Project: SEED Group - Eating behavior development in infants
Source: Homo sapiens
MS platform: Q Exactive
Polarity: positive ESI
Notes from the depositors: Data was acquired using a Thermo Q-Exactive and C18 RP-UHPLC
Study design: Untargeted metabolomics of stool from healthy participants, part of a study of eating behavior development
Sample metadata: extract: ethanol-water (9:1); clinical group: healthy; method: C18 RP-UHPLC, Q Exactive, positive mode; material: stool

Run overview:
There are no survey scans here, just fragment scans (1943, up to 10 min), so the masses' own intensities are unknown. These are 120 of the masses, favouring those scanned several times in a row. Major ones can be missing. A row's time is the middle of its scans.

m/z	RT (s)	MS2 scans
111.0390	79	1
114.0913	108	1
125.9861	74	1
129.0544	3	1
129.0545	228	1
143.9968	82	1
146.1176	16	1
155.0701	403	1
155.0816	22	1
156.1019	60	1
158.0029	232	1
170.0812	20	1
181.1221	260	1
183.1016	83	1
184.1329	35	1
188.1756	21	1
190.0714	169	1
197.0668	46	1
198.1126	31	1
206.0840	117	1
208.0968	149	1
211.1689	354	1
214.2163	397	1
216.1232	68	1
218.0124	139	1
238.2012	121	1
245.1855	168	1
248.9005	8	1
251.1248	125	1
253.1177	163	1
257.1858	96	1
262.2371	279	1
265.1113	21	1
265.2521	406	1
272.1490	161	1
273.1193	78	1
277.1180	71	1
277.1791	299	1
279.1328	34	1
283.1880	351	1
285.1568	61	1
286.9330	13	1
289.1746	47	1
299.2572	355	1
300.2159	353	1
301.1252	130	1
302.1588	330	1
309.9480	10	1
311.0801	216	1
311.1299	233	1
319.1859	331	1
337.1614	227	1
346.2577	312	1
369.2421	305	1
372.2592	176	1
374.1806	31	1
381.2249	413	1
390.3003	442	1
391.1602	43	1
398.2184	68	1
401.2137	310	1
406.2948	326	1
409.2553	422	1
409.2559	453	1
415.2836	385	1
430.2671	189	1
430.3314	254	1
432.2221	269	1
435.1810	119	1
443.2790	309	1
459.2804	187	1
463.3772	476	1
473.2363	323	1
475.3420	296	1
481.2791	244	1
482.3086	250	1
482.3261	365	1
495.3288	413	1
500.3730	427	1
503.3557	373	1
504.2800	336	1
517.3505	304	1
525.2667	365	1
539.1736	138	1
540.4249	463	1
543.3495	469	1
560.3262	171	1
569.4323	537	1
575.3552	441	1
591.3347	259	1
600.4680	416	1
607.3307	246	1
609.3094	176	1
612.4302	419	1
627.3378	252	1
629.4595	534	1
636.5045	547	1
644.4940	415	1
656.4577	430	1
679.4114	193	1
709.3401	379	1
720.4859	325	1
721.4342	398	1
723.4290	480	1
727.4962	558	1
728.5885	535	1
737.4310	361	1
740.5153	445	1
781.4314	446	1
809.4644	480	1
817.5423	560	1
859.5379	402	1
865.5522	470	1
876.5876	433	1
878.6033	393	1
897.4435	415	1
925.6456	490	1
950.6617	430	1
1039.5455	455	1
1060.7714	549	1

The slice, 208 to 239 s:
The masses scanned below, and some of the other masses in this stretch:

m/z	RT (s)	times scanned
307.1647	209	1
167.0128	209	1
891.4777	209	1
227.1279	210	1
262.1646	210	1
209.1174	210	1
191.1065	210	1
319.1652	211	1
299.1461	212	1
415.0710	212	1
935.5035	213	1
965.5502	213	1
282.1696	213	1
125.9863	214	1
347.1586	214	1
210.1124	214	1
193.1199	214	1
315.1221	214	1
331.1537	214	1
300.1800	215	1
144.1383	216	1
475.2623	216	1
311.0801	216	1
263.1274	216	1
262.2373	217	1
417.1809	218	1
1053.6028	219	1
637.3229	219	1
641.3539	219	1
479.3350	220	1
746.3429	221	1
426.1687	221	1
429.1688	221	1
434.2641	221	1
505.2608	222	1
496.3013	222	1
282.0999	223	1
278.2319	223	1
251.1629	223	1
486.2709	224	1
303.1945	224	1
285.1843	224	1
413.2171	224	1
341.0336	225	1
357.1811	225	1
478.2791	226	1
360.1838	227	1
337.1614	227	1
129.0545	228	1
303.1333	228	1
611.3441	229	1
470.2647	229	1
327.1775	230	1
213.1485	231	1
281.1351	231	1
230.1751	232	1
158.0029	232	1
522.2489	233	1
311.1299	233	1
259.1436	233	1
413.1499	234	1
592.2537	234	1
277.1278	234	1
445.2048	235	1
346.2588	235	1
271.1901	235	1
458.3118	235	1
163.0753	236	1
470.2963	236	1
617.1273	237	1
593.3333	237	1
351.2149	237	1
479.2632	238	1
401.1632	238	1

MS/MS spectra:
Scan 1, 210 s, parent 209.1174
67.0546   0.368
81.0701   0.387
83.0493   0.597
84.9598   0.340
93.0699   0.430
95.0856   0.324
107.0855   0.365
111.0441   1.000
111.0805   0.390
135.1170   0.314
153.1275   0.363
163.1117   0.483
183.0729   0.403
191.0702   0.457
Fragment formulas: 163.1117 C11H15O+, 111.0441 C6H7O2+, 83.0493 C5H7O+. Composition C12H17O3+; not identified further. May be an in-source fragment.

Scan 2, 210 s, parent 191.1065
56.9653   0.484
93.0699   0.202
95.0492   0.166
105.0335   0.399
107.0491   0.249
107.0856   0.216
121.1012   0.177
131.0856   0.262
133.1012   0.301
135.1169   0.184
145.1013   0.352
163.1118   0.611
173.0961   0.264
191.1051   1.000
Mass differences fit H2O to 173.0961, CO to 163.1118, CH2O2 to 145.1013, C2H4O2 to 131.0856. Low-mass fragments fit 145.1013 C11H13+, 133.1012 C10H13+, 131.0856 C10H11+, 107.0856 C8H11+, 93.0699 C7H9+.

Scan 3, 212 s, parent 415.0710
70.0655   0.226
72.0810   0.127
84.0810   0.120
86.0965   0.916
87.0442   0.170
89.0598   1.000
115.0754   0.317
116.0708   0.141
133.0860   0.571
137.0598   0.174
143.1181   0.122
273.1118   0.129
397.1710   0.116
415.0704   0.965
Low-mass fragments fit 133.0860 C6H13O3+, 115.0754 C6H11O2+, 89.0598 C4H9O2+, 86.0965 C5H12N+, 70.0655 C4H8N+. Possible markers: 133.0860 (polyethylene glycol unit), 89.0598 (polyethylene glycol unit), 86.0965 (leucine or isoleucine immonium). Formula candidates: C18H15N4O6S+ 0.15.

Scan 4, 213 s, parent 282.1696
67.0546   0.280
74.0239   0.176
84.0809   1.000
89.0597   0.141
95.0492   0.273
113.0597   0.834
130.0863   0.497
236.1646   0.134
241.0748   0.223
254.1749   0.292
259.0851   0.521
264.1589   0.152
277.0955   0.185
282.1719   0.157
Assigned product ions: 254.1749 C14H24NO3+, 130.0863 C6H12NO2+, 113.0597 C6H9O2+, 95.0492 C6H7O+, 84.0809 C5H10N+, 67.0546 C5H7+. Composition C15H24NO4+; not identified further.

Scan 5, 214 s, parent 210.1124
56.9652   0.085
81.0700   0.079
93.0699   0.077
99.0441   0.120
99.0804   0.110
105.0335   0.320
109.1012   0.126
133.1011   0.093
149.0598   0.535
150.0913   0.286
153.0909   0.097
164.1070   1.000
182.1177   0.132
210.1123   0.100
Peaks explained: 182.1177 C10H16NO2+, 164.1070 C10H14NO+, 150.0913 C9H12NO+, 149.0598 C9H9O2+, 109.1012 C8H13+, 105.0335 C7H5O+. C11H16NO3+; most likely C11H15NO3 as [M+H]+. No structure assigned.

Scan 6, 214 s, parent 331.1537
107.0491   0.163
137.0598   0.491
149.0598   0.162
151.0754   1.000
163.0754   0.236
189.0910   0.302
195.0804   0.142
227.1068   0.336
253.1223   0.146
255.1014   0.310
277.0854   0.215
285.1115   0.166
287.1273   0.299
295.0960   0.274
Peaks explained: 227.1068 C15H15O2+, 151.0754 C9H11O2+, 137.0598 C8H9O2+. C19H23O5+; most likely C19H22O5 as [M+H]+. No structure assigned.

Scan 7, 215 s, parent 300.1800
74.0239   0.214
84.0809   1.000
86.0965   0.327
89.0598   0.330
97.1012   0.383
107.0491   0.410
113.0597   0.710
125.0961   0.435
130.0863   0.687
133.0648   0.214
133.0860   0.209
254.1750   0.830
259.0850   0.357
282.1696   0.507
Fragments: 282.1696 C15H24NO4+, 254.1750 C14H24NO3+, 130.0863 C6H12NO2+, 125.0961 C8H13O+, 113.0597 C6H9O2+, 84.0809 C5H10N+. Composition C15H26NO5+; not identified further.

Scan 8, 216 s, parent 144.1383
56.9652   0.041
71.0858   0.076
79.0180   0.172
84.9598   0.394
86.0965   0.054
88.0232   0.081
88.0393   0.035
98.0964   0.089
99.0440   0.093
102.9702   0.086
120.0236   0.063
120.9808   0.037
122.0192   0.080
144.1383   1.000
Mass differences fit C2H6O to 98.0964. Peaks explained: 98.0964 C6H12N+, 86.0965 C5H12N+, 71.0858 C5H11+. C8H18NO+; most likely C8H17NO as [M+H]+. No structure assigned.

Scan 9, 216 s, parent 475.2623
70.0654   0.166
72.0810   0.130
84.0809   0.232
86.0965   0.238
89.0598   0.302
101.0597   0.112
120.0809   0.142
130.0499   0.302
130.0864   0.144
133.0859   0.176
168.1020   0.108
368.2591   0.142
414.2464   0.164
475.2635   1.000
Low-mass fragments fit 130.0499 C5H8NO3+, 89.0598 C4H9O2+, 86.0965 C5H12N+, 84.0809 C5H10N+, 70.0654 C4H8N+. Possible markers: 89.0598 (polyethylene glycol unit), 86.0965 (leucine or isoleucine immonium), 84.0809 (lysine or pipecolate immonium).

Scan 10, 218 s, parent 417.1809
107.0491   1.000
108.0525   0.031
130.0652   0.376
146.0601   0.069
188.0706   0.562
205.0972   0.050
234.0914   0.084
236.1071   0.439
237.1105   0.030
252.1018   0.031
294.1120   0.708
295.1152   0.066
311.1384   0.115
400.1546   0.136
Fragment formulas: 294.1120 C18H16NO3+, 236.1071 C16H14NO+, 188.0706 C11H10NO2+, 107.0491 C7H7O+. C25H25N2O4+; most likely C25H24N2O4 as [M+H]+. No structure assigned.

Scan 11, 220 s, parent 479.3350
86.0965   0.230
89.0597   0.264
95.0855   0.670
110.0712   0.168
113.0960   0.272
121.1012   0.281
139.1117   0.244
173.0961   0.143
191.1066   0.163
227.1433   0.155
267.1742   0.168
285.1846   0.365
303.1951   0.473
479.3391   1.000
Low-mass fragments fit 110.0712 C5H8N3+, 95.0855 C7H11+, 89.0597 C4H9O2+, 86.0965 C5H12N+. Possible markers: 110.0712 (histidine immonium), 89.0597 (polyethylene glycol unit), 86.0965 (leucine or isoleucine immonium).

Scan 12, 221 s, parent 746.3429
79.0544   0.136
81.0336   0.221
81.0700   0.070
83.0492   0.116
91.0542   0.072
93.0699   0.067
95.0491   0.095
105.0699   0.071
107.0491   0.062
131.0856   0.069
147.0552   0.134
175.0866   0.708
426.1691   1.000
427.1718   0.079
Low-mass fragments fit 105.0699 C8H9+, 91.0542 C7H7+, 83.0492 C5H7O+, 81.0336 C5H5O+, 79.0544 C6H7+.

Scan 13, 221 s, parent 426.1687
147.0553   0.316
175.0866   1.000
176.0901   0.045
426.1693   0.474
Fragments: 175.0866 C10H11N2O+, 147.0553 C8H7N2O+. [M+H]+, C22H24ClN5O2, O=c1[nH]c2ccccc2n1CCCN1CCC(n2c(=O)[nH]c3cc(Cl)ccc32)CC1, Domperidone [level 2]

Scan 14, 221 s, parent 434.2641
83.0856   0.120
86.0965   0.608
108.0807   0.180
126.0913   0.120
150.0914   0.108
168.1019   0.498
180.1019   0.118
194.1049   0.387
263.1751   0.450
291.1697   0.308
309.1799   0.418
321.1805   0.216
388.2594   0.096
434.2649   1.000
Assigned product ions: 321.1805 C17H25N2O4+, 309.1799 C16H25N2O4+, 291.1697 C16H23N2O3+, 263.1751 C15H23N2O2+, 168.1019 C9H14NO2+, 86.0965 C5H12N+. Composition C23H36N3O5+; not identified further.

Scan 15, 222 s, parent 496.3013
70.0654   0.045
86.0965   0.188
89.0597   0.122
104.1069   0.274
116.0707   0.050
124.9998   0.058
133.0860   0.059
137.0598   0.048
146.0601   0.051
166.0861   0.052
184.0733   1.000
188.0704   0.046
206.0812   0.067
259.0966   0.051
Assigned ions: 206.0812 C11H12NO3+, 184.0733 C5H15NO4P+, 133.0860 C6H13O3+, 104.1069 C5H14NO+, 89.0597 C4H9O2+, 86.0965 C5H12N+. C23H47NO8P+; most likely C23H46NO8P as [M+H]+. No structure assigned.

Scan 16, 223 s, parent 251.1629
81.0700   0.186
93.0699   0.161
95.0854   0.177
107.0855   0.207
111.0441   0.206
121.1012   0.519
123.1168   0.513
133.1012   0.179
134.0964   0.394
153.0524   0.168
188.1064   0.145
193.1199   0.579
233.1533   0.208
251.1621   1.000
Mass differences fit H2O to 233.1533. Low-mass fragments fit 133.1012 C10H13+, 123.1168 C9H15+, 111.0441 C6H7O2+, 107.0855 C8H11+, 81.0700 C6H9+.

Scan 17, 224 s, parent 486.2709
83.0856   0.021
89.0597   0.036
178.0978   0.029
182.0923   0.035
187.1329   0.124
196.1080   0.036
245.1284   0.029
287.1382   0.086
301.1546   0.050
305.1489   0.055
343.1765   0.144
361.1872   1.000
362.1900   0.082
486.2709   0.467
Not annotated.

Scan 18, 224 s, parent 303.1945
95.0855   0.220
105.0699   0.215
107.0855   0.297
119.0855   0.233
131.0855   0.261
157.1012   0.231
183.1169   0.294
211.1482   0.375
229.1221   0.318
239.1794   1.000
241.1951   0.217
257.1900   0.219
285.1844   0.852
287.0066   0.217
Assigned ions: 285.1844 C19H25O2+, 239.1794 C18H23+, 229.1221 C15H17O2+, 211.1482 C16H19+. Composition C19H27O3+; not identified further.

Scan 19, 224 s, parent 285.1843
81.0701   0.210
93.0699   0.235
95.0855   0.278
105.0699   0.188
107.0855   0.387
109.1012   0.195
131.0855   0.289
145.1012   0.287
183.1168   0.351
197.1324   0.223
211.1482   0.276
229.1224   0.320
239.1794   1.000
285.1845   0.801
Fragments: 239.1794 C18H23+, 229.1224 C15H17O2+, 183.1168 C14H15+, 107.0855 C8H11+. Composition C19H25O2+; not identified further.

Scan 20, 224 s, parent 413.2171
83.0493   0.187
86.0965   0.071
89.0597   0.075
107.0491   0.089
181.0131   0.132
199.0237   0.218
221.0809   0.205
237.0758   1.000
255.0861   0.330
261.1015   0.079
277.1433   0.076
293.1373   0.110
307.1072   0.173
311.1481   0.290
Peaks explained: 311.1481 C16H23O6+, 255.0861 C12H15O6+, 237.0758 C12H13O5+. Best ion formula, uncertain: C21H33O8+.

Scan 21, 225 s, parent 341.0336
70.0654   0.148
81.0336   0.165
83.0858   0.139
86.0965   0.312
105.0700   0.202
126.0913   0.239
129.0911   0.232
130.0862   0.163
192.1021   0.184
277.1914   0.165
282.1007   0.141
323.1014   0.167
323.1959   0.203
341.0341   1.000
Low-mass fragments fit 129.0911 C7H13O2+, 105.0700 C8H9+, 86.0965 C5H12N+, 81.0336 C5H5O+, 70.0654 C4H8N+. Possible markers: 86.0965 (leucine or isoleucine immonium), 70.0654 (proline immonium).

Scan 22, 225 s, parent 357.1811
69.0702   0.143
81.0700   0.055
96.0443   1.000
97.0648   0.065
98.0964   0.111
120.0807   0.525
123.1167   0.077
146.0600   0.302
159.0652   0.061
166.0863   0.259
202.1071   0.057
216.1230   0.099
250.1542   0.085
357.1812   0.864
Fragments: 146.0600 C9H8NO+, 120.0807 C8H10N+, 96.0443 C5H6NO+. C20H25N2O4+; most likely C20H24N2O4 as [M+H]+. No structure assigned.

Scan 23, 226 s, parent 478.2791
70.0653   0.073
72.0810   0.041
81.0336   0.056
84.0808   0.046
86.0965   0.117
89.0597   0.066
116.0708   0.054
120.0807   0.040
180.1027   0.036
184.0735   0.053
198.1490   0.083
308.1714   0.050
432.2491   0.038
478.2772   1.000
Formula candidates: C26H40NO7+ 0.71. Under C26H40NO7+: fragment formulas: 198.1490 C11H20NO2+, 86.0965 C5H12N+, 81.0336 C5H5O+, 70.0653 C4H8N+.

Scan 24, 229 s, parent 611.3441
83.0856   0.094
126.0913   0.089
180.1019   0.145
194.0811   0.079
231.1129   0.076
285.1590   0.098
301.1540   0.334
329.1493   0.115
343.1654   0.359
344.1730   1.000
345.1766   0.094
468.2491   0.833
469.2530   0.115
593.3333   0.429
Assigned product ions: 593.3333 C33H45N4O6+, 468.2491 C26H34N3O5+, 343.1654 C19H23N2O4+, 329.1493 C18H21N2O4+, 301.1540 C17H21N2O3+, 180.1019 C10H14NO2+. C33H47N4O7+; most likely C33H46N4O7 as [M+H]+. No structure assigned.

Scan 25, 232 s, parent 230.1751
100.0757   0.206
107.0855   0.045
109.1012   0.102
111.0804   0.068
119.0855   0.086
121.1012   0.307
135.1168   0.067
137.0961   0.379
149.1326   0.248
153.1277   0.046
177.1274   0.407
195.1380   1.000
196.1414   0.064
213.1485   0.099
Peaks explained: 195.1380 C12H19O2+, 177.1274 C12H17O+, 137.0961 C9H13O+. Composition C12H24NO3+; not identified further.

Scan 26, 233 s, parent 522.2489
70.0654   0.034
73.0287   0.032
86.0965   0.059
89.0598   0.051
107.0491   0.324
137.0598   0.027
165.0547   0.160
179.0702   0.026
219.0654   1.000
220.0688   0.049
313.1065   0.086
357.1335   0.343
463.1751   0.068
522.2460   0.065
Formula candidates: C30H36NO7+ 0.68. Under C30H36NO7+: assigned product ions: 463.1751 C27H27O7+, 357.1335 C20H21O6+, 313.1065 C18H17O5+, 219.0654 C12H11O4+, 165.0547 C9H9O3+, 107.0491 C7H7O+.

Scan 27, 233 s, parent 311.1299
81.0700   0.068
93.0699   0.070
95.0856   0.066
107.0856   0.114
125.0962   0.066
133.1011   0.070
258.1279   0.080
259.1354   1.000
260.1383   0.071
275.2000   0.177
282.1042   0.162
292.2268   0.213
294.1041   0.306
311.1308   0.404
Mass differences fit NH3 to 294.1041. Fragments: 294.1041 C19H17ClN+, 282.1042 C18H17ClN+, 107.0856 C8H11+, 93.0699 C7H9+. [M+H]+ of C19H19ClN2; best candidate, uncertain: Desloratadine, Clc1ccc2c(c1)CCc1cccnc1C2=C1CCNCC1.
Chance of each structure for C19H19ClN2 [M+H]+:
Desloratadine, Clc1ccc2c(c1)CCc1cccnc1C2=C1CCNCC1: 0.58
Clc1ccc2c(c1)C(=C1CCNCC1)c1ncccc1CC2: 0.12
Clc1cccc2c1CCc1cccnc1C2=C1CCNCC1: 0.05
other: 0.25

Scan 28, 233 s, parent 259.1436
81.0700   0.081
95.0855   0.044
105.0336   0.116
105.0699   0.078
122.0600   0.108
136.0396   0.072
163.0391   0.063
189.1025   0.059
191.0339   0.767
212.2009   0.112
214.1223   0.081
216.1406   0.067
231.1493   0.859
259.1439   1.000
Mass differences fit CO to 231.1493. Low-mass fragments fit 105.0699 C8H9+, 95.0855 C7H11+, 81.0700 C6H9+.

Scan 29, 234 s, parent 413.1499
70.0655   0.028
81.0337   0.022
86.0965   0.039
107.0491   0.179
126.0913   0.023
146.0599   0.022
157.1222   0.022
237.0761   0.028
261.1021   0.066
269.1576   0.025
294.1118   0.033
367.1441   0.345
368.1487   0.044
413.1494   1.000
Mass differences fit CH2O2 to 367.1441. Assigned product ions: 367.1441 C24H19N2O2+, 261.1021 C17H13N2O+, 107.0491 C7H7O+. C25H21N2O4+; most likely C25H20N2O4 as [M+H]+. No structure assigned.

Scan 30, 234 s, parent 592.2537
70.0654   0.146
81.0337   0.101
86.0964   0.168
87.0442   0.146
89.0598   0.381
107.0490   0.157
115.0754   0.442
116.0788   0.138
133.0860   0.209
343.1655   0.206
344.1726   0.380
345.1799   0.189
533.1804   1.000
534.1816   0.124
Mass differences fit C3H9N to 533.1804. Low-mass fragments fit 133.0860 C6H13O3+, 89.0598 C4H9O2+, 87.0442 C4H7O2+, 86.0964 C5H12N+, 70.0654 C4H8N+. Possible markers: 133.0860 (polyethylene glycol unit), 89.0598 (polyethylene glycol unit), 86.0964 (leucine or isoleucine immonium).

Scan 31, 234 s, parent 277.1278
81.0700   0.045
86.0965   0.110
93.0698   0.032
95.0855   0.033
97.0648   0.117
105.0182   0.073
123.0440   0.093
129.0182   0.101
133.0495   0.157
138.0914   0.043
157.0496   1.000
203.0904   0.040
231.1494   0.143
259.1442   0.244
Mass differences fit C6H12O6 to 97.0648. Low-mass fragments fit 105.0182 C3H5O4+, 97.0648 C6H9O+, 86.0965 C5H12N+.

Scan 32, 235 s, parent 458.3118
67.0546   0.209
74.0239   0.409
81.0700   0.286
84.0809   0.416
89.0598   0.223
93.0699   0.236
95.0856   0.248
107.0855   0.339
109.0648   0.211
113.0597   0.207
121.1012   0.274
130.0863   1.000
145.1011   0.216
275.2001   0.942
Best ion formula, uncertain: C24H44NO7+. Another ion of the same compound would help confirm this.

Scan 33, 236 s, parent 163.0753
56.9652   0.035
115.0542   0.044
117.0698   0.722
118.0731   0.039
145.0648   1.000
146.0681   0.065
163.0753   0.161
Assigned ions: 145.0648 C10H9O+, 117.0698 C9H9+. C10H11O2+; most likely C10H10O2 as [M+H]+. No structure assigned.

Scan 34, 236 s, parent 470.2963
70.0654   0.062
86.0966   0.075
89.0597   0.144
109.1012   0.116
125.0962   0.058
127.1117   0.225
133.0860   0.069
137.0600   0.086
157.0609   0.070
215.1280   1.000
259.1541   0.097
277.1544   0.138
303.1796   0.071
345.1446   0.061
C21H44NO10+; most likely C21H40O10 as [M+NH4]+. No structure assigned. A better scan would help confirm this.
Chance of each structure for C21H40O10 [M+NH4]+:
O=C(O)CCCCCCCC(=O)OCCOCCOCCOCCOCCOCCO (in silico): 0.17
other: 0.83

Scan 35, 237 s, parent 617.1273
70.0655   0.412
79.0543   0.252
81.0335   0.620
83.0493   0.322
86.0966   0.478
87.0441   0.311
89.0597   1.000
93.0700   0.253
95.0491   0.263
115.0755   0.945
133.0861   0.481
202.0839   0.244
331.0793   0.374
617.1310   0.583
Low-mass fragments fit 133.0861 C6H13O3+, 115.0755 C6H11O2+, 89.0597 C4H9O2+, 86.0966 C5H12N+, 81.0335 C5H5O+. Possible markers: 133.0861 (polyethylene glycol unit), 89.0597 (polyethylene glycol unit), 86.0966 (leucine or isoleucine immonium).

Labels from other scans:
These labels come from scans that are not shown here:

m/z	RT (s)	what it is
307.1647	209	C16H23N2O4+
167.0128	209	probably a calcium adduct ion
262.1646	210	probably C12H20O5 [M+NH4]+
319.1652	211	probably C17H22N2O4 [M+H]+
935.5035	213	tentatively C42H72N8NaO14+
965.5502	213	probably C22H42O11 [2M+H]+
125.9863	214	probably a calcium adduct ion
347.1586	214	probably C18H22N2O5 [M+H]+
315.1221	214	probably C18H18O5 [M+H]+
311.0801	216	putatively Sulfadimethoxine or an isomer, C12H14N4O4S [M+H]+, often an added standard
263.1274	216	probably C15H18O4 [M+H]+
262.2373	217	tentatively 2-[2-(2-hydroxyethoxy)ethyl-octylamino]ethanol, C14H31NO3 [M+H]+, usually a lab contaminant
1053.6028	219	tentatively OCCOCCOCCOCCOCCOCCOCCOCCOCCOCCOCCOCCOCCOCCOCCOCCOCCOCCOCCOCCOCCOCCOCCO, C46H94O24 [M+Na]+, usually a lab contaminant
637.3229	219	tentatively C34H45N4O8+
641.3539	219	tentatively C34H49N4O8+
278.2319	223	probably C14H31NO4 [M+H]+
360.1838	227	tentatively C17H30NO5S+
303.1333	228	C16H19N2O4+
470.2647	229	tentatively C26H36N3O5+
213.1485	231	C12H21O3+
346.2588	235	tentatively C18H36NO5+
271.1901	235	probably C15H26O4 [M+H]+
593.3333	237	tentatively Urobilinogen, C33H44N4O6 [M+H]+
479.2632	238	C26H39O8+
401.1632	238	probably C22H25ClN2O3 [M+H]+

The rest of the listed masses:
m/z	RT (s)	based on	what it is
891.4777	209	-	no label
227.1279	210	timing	probably [M+H-H2O]+ of the molecule that gives 262.1646 (C12H20O5)
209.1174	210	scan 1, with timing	probably [M+H-2H2O]+ of the molecule that gives 262.1646 (C12H20O5)
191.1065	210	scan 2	no label
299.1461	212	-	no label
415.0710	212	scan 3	no label
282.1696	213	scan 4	C15H24NO4+
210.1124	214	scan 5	probably C11H15NO3 [M+H]+
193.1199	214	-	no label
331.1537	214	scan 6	probably C19H22O5 [M+H]+
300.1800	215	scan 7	C15H26NO5+
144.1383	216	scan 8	probably C8H17NO [M+H]+
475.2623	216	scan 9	no label
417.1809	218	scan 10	probably C25H24N2O4 [M+H]+
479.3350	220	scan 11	no label
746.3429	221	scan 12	no label
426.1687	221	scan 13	putatively Domperidone, C22H24ClN5O2 [M+H]+
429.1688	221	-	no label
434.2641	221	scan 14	C23H36N3O5+
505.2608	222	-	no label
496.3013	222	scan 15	probably C23H46NO8P [M+H]+
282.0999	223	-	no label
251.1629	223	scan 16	no label
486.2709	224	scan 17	no label
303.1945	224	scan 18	C19H27O3+
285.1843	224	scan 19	C19H25O2+
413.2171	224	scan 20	tentatively C21H33O8+
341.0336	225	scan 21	no label
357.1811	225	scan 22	probably C20H24N2O4 [M+H]+
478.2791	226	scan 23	no label
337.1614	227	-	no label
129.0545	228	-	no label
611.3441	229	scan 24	probably C33H46N4O7 [M+H]+
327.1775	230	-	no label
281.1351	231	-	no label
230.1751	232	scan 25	C12H24NO3+
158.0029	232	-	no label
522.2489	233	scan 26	no label
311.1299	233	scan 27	tentatively Desloratadine, C19H19ClN2 [M+H]+
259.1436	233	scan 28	no label
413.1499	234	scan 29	probably C25H20N2O4 [M+H]+
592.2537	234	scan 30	no label
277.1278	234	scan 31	no label
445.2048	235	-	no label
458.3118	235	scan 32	tentatively C24H44NO7+
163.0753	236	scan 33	probably C10H10O2 [M+H]+
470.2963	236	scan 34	probably C21H40O10 [M+NH4]+
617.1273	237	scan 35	no label
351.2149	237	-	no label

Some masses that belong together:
- At 210 s, 3 masses probably come from one molecule, C12H20O5: 262.1646 [M+NH4]+, 227.1279 [M+H-H2O]+ and 209.1174 [M+H-2H2O]+.